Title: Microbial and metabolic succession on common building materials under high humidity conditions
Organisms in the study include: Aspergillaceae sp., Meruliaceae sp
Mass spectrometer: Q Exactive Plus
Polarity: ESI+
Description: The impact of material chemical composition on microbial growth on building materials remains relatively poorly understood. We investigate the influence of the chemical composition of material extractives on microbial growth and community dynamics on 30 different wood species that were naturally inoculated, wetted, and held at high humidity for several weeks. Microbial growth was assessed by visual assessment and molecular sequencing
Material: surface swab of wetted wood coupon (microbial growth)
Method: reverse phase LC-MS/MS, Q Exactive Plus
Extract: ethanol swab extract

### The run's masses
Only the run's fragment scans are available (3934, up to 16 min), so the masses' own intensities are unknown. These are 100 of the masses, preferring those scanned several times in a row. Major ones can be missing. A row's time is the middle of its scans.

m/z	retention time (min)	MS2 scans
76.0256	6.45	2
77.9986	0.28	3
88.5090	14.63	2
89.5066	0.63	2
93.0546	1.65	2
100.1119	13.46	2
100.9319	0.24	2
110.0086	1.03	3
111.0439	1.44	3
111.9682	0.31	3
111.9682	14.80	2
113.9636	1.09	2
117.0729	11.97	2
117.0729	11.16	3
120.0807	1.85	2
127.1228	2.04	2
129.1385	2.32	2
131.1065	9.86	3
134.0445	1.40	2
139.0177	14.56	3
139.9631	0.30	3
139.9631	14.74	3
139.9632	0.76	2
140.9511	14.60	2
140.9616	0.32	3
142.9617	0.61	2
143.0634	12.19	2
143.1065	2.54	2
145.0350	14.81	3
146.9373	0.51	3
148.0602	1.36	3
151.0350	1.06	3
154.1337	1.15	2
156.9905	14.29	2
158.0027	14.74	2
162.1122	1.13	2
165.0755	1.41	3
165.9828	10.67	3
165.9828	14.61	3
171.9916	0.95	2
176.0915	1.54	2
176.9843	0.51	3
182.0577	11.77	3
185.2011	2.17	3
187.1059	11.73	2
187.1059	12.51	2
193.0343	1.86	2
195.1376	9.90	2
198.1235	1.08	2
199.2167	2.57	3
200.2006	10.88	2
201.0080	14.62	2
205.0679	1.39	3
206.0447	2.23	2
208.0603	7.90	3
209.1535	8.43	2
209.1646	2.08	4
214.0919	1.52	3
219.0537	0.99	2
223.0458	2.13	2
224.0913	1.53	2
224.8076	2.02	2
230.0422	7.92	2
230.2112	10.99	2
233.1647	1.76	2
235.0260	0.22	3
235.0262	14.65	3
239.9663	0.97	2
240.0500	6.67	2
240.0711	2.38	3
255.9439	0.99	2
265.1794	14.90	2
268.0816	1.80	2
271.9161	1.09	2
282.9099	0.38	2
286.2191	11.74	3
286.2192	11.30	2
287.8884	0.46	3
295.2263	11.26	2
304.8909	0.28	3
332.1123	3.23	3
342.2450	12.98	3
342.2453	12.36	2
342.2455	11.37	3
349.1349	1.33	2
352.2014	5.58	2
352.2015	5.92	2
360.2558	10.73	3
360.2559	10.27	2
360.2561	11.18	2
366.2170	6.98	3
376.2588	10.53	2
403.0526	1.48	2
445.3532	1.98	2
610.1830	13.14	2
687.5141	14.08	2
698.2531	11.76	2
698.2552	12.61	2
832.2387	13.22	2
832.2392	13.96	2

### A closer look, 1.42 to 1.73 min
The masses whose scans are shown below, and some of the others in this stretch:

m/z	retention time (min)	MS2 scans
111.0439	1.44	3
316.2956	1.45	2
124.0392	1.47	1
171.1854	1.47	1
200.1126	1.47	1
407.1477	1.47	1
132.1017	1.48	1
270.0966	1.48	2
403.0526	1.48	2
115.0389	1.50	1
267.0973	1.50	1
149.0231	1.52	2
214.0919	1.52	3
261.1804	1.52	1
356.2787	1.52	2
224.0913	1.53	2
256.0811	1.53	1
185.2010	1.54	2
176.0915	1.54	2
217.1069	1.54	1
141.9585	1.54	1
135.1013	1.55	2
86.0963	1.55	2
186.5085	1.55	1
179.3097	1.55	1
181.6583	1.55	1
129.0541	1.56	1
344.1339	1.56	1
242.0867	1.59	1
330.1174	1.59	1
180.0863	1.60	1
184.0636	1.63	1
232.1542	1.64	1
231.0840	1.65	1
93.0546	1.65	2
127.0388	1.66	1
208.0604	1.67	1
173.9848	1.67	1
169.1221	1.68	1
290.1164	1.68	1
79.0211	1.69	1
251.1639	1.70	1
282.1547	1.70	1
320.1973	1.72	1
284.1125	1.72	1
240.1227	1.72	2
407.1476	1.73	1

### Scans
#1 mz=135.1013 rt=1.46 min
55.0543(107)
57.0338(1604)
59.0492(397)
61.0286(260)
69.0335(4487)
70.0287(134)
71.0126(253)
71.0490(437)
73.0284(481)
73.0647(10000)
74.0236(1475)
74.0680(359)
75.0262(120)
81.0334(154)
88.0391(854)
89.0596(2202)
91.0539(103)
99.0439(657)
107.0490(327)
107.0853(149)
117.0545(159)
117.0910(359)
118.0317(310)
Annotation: [M+H]+ of C6H14O3, probably 2-(2-Ethoxyethoxy)ethanol, CCOCCOCCO. Class: Organooxygen compounds.
Peak formulas, by exact mass:
  57.0338 = C3H5O+
  69.0335 = C4H5O+
  71.0490 = C4H7O+
  73.0284 = C3H5O2+
  73.0647 = C4H9O+
  89.0596 = C4H9O2+
Ranked candidates for C6H14O3 [M+H]+:
  2-(2-Ethoxyethoxy)ethanol, CCOCCOCCO, p=76%
  something else, p=24%

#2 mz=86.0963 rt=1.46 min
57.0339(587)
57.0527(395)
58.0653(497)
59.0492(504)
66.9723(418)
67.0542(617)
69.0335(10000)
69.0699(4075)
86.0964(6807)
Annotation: Composition C5H12N+; not identified further. This scan alone may not settle the call.

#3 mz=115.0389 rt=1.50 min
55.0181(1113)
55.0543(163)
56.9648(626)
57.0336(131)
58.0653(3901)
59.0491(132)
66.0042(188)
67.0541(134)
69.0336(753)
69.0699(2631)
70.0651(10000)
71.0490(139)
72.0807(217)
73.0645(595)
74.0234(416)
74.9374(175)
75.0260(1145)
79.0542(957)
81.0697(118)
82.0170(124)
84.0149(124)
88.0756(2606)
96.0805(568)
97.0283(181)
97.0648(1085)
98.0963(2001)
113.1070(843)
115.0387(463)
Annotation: Mass differences fit C2H4O2 to 55.0181. Fragments with one fitting formula: 69.0336 C4H5O+, 55.0181 C3H3O+. No confident formula. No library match.

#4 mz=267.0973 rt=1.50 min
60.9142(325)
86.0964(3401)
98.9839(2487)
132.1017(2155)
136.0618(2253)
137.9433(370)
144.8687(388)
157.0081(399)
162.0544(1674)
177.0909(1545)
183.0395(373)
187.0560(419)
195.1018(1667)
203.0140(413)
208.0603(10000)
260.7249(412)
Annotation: Ion formula probably C12H15N2O5+.
Peak formulas, by exact mass:
  162.0544 = C9H8NO2+
  177.0909 = C11H13O2+
  195.1018 = C11H15O3+
  208.0603 = C10H10NO4+

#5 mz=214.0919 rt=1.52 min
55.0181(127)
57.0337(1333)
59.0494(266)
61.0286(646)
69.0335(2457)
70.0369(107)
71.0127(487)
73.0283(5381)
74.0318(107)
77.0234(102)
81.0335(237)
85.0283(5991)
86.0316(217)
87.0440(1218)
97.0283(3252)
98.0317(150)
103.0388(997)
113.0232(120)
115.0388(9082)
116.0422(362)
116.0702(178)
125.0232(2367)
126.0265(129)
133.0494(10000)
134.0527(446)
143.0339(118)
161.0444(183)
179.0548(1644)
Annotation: C6H16NO7+; most likely C6H12O7 as [M+NH4]+. No structure assigned.
Peak formulas, by exact mass:
  57.0337 = C3H5O+
  61.0286 = C2H5O2+
  69.0335 = C4H5O+
  71.0127 = C3H3O2+
  73.0283 = C3H5O2+
  85.0283 = C4H5O2+
  87.0440 = C4H7O2+
  97.0283 = C5H5O2+
  103.0388 = C4H7O3+
  115.0388 = C5H7O3+
  125.0232 = C6H5O3+
  133.0494 = C5H9O4+
  179.0548 = C6H11O6+
Ranked candidates for C6H12O7 [M+NH4]+:
  Gluconic acid, O=C(O)C(O)C(O)C(O)C(O)CO, p=49%
  1-(dioxiran-3-yl)pentane-1,2,3,4,5-pentol, OCC(O)C(O)C(O)C(O)C1OO1, p=7%
  2,3,4,4,5-pentahydroxyhexanoic acid, CC(O)C(O)(O)C(O)C(O)C(=O)O, p=6%
  2,3,4,4,6-pentahydroxyhexanoic acid, O=C(O)C(O)C(O)C(O)(O)CCO, p=6%
  something else, p=32%

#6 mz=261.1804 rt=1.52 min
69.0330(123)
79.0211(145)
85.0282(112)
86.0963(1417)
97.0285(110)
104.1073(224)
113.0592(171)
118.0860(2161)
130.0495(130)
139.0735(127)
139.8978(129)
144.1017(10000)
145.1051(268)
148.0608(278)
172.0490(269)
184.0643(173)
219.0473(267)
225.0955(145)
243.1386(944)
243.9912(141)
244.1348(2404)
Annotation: Composition C12H25N2O4+; not identified further.
Peak formulas, by exact mass:
  86.0963 = C5H12N+
  118.0860 = C5H12NO2+
  144.1017 = C7H14NO2+

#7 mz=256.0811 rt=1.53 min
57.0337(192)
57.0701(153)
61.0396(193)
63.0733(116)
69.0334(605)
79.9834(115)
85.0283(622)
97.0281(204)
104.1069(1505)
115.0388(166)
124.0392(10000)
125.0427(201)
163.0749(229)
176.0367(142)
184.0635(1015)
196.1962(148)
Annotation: [M]+ of C11H14NO6, probably ribosylnicotinic acid, O=C([O-])c1ccc[n+](C2OC(CO)C(O)C2O)c1. Class: Organooxygen compounds.
Peak formulas, by exact mass:
  69.0334 = C4H5O+
  85.0283 = C4H5O2+
  124.0392 = C6H6NO2+
Ranked candidates for C11H13NO6 [M]+:
  ribosylnicotinic acid, O=C([O-])c1ccc[n+](C2OC(CO)C(O)C2O)c1, p=80%
  something else, p=20%

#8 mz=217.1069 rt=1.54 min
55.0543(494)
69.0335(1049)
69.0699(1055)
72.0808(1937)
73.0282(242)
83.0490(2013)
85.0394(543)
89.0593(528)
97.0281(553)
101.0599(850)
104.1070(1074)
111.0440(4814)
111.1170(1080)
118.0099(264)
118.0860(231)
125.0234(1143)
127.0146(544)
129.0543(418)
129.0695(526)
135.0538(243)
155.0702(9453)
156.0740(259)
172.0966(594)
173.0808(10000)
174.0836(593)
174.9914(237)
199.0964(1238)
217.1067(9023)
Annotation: Composition C10H17O5+; not identified further.
Peak formulas, by exact mass:
  55.0543 = C4H7+
  69.0335 = C4H5O+
  69.0699 = C5H9+
  83.0490 = C5H7O+
  89.0593 = C4H9O2+
  97.0281 = C5H5O2+
  101.0599 = C5H9O2+
  111.0440 = C6H7O2+
  111.1170 = C8H15+
  129.0543 = C6H9O3+
  155.0702 = C8H11O3+
  173.0808 = C8H13O4+
  199.0964 = C10H15O4+
  217.1067 = C10H17O5+ precursor

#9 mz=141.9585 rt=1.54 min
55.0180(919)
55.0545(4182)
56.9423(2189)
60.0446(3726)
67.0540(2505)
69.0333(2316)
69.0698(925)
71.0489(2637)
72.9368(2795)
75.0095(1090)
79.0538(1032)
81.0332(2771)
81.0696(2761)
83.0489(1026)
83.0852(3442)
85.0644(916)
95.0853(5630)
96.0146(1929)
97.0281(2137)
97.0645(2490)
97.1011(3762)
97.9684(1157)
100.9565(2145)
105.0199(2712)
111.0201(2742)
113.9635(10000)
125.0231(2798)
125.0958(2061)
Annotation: Probably not a sample metabolite as such: iron adduct ion, FeC3H4NO2+.

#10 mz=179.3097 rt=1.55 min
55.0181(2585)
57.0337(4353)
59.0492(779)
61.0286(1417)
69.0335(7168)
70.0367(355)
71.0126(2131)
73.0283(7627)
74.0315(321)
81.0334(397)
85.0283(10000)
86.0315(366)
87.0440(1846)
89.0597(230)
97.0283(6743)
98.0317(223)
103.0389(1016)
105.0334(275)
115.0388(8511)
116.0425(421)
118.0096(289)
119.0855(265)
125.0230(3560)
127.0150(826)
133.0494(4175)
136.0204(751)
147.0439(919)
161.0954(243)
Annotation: No confident formula. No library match.

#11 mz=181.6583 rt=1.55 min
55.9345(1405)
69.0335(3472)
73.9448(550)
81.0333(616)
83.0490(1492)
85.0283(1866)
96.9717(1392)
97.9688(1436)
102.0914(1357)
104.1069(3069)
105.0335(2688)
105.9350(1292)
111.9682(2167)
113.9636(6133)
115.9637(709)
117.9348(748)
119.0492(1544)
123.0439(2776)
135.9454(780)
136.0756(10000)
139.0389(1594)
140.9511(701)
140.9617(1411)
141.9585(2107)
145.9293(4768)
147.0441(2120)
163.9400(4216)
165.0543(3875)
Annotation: No confident formula. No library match.

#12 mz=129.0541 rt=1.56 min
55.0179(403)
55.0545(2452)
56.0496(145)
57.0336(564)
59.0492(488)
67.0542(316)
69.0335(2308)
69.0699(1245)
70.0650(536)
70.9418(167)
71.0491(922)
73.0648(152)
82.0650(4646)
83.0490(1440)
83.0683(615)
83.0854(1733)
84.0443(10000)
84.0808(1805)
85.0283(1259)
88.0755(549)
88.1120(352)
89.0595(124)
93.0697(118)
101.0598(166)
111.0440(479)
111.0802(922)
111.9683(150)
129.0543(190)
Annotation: Mass differences fit CH2O2 to 83.0490, C2H4O2 to 69.0335, C2H2O3 to 55.0545. Fragments with one fitting formula: 85.0283 C4H5O2+, 84.0443 C4H6NO+, 83.0490 C5H7O+, 71.0491 C4H7O+, 69.0699 C5H9+, 69.0335 C4H5O+, 57.0336 C3H5O+, 55.0545 C4H7+. No confident formula. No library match.

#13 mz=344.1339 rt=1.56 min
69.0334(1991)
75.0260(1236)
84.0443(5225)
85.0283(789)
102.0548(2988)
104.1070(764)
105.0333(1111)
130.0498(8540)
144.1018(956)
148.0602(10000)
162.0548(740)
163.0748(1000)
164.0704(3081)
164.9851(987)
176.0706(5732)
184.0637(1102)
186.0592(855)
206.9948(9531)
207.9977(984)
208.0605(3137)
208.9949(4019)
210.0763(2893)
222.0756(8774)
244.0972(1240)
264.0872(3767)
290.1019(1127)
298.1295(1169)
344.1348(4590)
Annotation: C15H22NO8+; most likely C15H21NO8 as [M+H]+. No structure assigned.
Peak formulas, by exact mass:
  69.0334 = C4H5O+
  84.0443 = C4H6NO+
  85.0283 = C4H5O2+
  102.0548 = C4H8NO2+
  104.1070 = C5H14NO+
  105.0333 = C7H5O+
  130.0498 = C5H8NO3+
  144.1018 = C7H14NO2+
  148.0602 = C5H10NO4+
  162.0548 = C9H8NO2+
  163.0748 = C10H11O2+
  164.0704 = C9H10NO2+
  176.0706 = C10H10NO2+
  208.0605 = C10H10NO4+
  210.0763 = C10H12NO4+
  222.0756 = C11H12NO4+
  244.0972 = C14H14NO3+
  264.0872 = C13H14NO5+
  290.1019 = C15H16NO5+
  344.1348 = C15H22NO8+ precursor

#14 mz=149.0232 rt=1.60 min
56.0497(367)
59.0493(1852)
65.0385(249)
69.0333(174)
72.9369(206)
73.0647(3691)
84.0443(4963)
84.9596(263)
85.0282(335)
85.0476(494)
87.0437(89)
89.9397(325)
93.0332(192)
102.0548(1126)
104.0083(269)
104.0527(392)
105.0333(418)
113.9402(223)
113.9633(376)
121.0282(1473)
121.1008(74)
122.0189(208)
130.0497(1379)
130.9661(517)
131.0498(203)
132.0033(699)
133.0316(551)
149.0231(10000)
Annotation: Ion formula probably C8H5O3+. Much of the strong signal is not assigned to this ion.

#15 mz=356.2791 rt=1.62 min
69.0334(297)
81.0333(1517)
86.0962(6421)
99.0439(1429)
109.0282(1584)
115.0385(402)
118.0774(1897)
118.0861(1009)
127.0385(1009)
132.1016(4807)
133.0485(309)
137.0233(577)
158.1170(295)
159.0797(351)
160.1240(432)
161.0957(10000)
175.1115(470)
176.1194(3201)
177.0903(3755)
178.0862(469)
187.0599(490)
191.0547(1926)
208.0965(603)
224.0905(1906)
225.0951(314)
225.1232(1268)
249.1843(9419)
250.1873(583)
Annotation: Ion formula probably C20H38NO4+. This scan alone may not settle the call.
Peak formulas, by exact mass:
  81.0333 = C5H5O+
  99.0439 = C5H7O2+
  109.0282 = C6H5O2+
  115.0385 = C5H7O3+
  118.0774 = C9H10+•
  127.0385 = C6H7O3+
  137.0233 = C7H5O3+
  161.0957 = C11H13O+
  175.1115 = C12H15O+
  176.1194 = C12H16O+•
  177.0903 = C11H13O2+
  178.0862 = C10H12NO2+

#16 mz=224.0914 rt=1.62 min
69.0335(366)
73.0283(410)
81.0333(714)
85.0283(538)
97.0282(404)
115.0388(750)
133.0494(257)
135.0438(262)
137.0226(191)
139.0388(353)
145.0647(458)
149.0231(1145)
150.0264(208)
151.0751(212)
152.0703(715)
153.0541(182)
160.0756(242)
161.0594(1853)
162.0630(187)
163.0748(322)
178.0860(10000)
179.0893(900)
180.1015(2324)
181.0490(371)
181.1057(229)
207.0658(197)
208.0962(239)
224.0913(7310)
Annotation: Composition C11H14NO4+; not identified further.
Peak formulas, by exact mass:
  73.0283 = C3H5O2+
  81.0333 = C5H5O+
  85.0283 = C4H5O2+
  97.0282 = C5H5O2+
  115.0388 = C5H7O3+
  145.0647 = C10H9O+
  149.0231 = C8H5O3+
  152.0703 = C8H10NO2+
  161.0594 = C10H9O2+
  178.0860 = C10H12NO2+
  180.1015 = C10H14NO2+
  224.0913 = C11H14NO4+ precursor

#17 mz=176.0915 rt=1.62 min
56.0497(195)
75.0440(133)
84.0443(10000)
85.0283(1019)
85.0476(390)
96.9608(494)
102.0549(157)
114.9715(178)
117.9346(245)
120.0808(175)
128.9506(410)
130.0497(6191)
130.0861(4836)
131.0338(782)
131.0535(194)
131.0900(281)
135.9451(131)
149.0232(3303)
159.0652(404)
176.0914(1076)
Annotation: [M+H]+ of C7H13NO4, probably Poly(gamma-ethyl L-glutamate), CCOC(=O)CCC(N)C(=O)O. Class: Carboxylic acids and derivatives.
Peak formulas, by exact mass:
  84.0443 = C4H6NO+
  85.0283 = C4H5O2+
  130.0497 = C5H8NO3+
  130.0861 = C6H12NO2+
  131.0338 = C5H7O4+
  159.0652 = C7H11O4+
  176.0914 = C7H14NO4+ precursor
Ranked candidates for C7H13NO4 [M+H]+:
  Poly(gamma-ethyl L-glutamate), CCOC(=O)CCC(N)C(=O)O, p=75%
  something else, p=25%

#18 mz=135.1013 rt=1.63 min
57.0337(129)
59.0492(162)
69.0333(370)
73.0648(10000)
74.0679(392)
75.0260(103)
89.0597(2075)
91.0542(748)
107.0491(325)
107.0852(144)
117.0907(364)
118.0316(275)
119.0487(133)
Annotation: [M+H]+ of C6H14O3, probably 2-(2-Ethoxyethoxy)ethanol, CCOCCOCCO. Class: Organooxygen compounds.
Peak formulas, by exact mass:
  73.0648 = C4H9O+
  89.0597 = C4H9O2+
Ranked candidates for C6H14O3 [M+H]+:
  2-(2-Ethoxyethoxy)ethanol, CCOCCOCCO, p=80%
  something else, p=20%

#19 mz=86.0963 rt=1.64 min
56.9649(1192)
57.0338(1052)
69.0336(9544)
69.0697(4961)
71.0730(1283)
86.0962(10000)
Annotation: Ion formula probably C5H12N+.

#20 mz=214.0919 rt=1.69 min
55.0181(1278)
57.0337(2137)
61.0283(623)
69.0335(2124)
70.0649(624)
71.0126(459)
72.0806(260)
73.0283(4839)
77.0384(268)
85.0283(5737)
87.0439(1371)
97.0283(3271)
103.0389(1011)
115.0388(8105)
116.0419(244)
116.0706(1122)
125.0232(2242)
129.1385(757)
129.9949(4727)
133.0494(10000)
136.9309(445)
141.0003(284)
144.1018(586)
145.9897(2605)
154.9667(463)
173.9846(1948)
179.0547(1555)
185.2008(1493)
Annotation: C6H16NO7+; most likely C6H12O7 as [M+NH4]+. No structure assigned.
Peak formulas, by exact mass:
  55.0181 = C3H3O+
  57.0337 = C3H5O+
  61.0283 = C2H5O2+
  69.0335 = C4H5O+
  71.0126 = C3H3O2+
  73.0283 = C3H5O2+
  85.0283 = C4H5O2+
  87.0439 = C4H7O2+
  97.0283 = C5H5O2+
  103.0389 = C4H7O3+
  115.0388 = C5H7O3+
  125.0232 = C6H5O3+
  133.0494 = C5H9O4+
  179.0547 = C6H11O6+
Ranked candidates for C6H12O7 [M+NH4]+:
  Gluconic acid, O=C(O)C(O)C(O)C(O)C(O)CO, p=48%
  1-(dioxiran-3-yl)pentane-1,2,3,4,5-pentol, OCC(O)C(O)C(O)C(O)C1OO1, p=7%
  2,3,4,4,5-pentahydroxyhexanoic acid, CC(O)C(O)(O)C(O)C(O)C(=O)O, p=6%
  2,3,4,4,6-pentahydroxyhexanoic acid, O=C(O)C(O)C(O)C(O)(O)CCO, p=6%
  something else, p=33%

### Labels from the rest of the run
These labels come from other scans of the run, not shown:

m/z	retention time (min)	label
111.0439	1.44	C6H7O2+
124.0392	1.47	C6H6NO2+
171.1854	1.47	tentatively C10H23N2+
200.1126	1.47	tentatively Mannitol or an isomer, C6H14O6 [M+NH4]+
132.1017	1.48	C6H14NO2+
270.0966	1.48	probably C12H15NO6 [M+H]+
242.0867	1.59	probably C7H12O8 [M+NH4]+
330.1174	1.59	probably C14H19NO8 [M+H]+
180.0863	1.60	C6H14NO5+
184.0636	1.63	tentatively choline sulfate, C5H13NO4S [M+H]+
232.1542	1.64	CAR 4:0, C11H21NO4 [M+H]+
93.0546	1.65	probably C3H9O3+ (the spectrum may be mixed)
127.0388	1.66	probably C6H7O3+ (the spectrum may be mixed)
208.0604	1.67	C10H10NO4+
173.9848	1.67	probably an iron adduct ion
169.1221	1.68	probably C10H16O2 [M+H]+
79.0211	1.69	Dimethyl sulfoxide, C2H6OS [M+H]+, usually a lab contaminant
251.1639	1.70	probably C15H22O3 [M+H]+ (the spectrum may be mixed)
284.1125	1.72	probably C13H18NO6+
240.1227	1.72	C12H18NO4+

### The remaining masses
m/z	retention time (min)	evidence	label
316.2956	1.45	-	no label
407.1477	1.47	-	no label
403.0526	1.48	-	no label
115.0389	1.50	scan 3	no label
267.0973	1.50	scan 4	tentatively C12H15N2O5+
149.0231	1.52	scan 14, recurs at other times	tentatively C8H5O3+ (the spectrum may be mixed) (perhaps background, or a peak's tail)
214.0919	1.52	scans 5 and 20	probably C6H12O7 [M+NH4]+
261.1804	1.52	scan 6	C12H25N2O4+
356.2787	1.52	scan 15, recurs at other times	tentatively C20H38NO4+ (perhaps background, or a peak's tail)
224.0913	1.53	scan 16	C11H14NO4+
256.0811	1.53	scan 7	likely ribosylnicotinic acid, C11H14NO6 [M]+
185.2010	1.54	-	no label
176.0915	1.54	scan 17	likely Poly(gamma-ethyl L-glutamate), C7H13NO4 [M+H]+
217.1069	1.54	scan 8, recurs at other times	C10H17O5+ (perhaps background, or a peak's tail)
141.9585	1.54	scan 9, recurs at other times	probably an iron adduct ion (perhaps background, or a peak's tail)
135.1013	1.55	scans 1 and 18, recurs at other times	likely 2-(2-Ethoxyethoxy)ethanol, C6H14O3 [M+H]+, usually a lab contaminant (perhaps background, or a peak's tail)
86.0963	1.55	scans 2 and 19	probably C5H12N+
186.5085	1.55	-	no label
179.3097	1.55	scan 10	no label
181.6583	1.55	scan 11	no label
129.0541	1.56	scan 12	no label
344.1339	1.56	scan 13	probably C15H21NO8 [M+H]+
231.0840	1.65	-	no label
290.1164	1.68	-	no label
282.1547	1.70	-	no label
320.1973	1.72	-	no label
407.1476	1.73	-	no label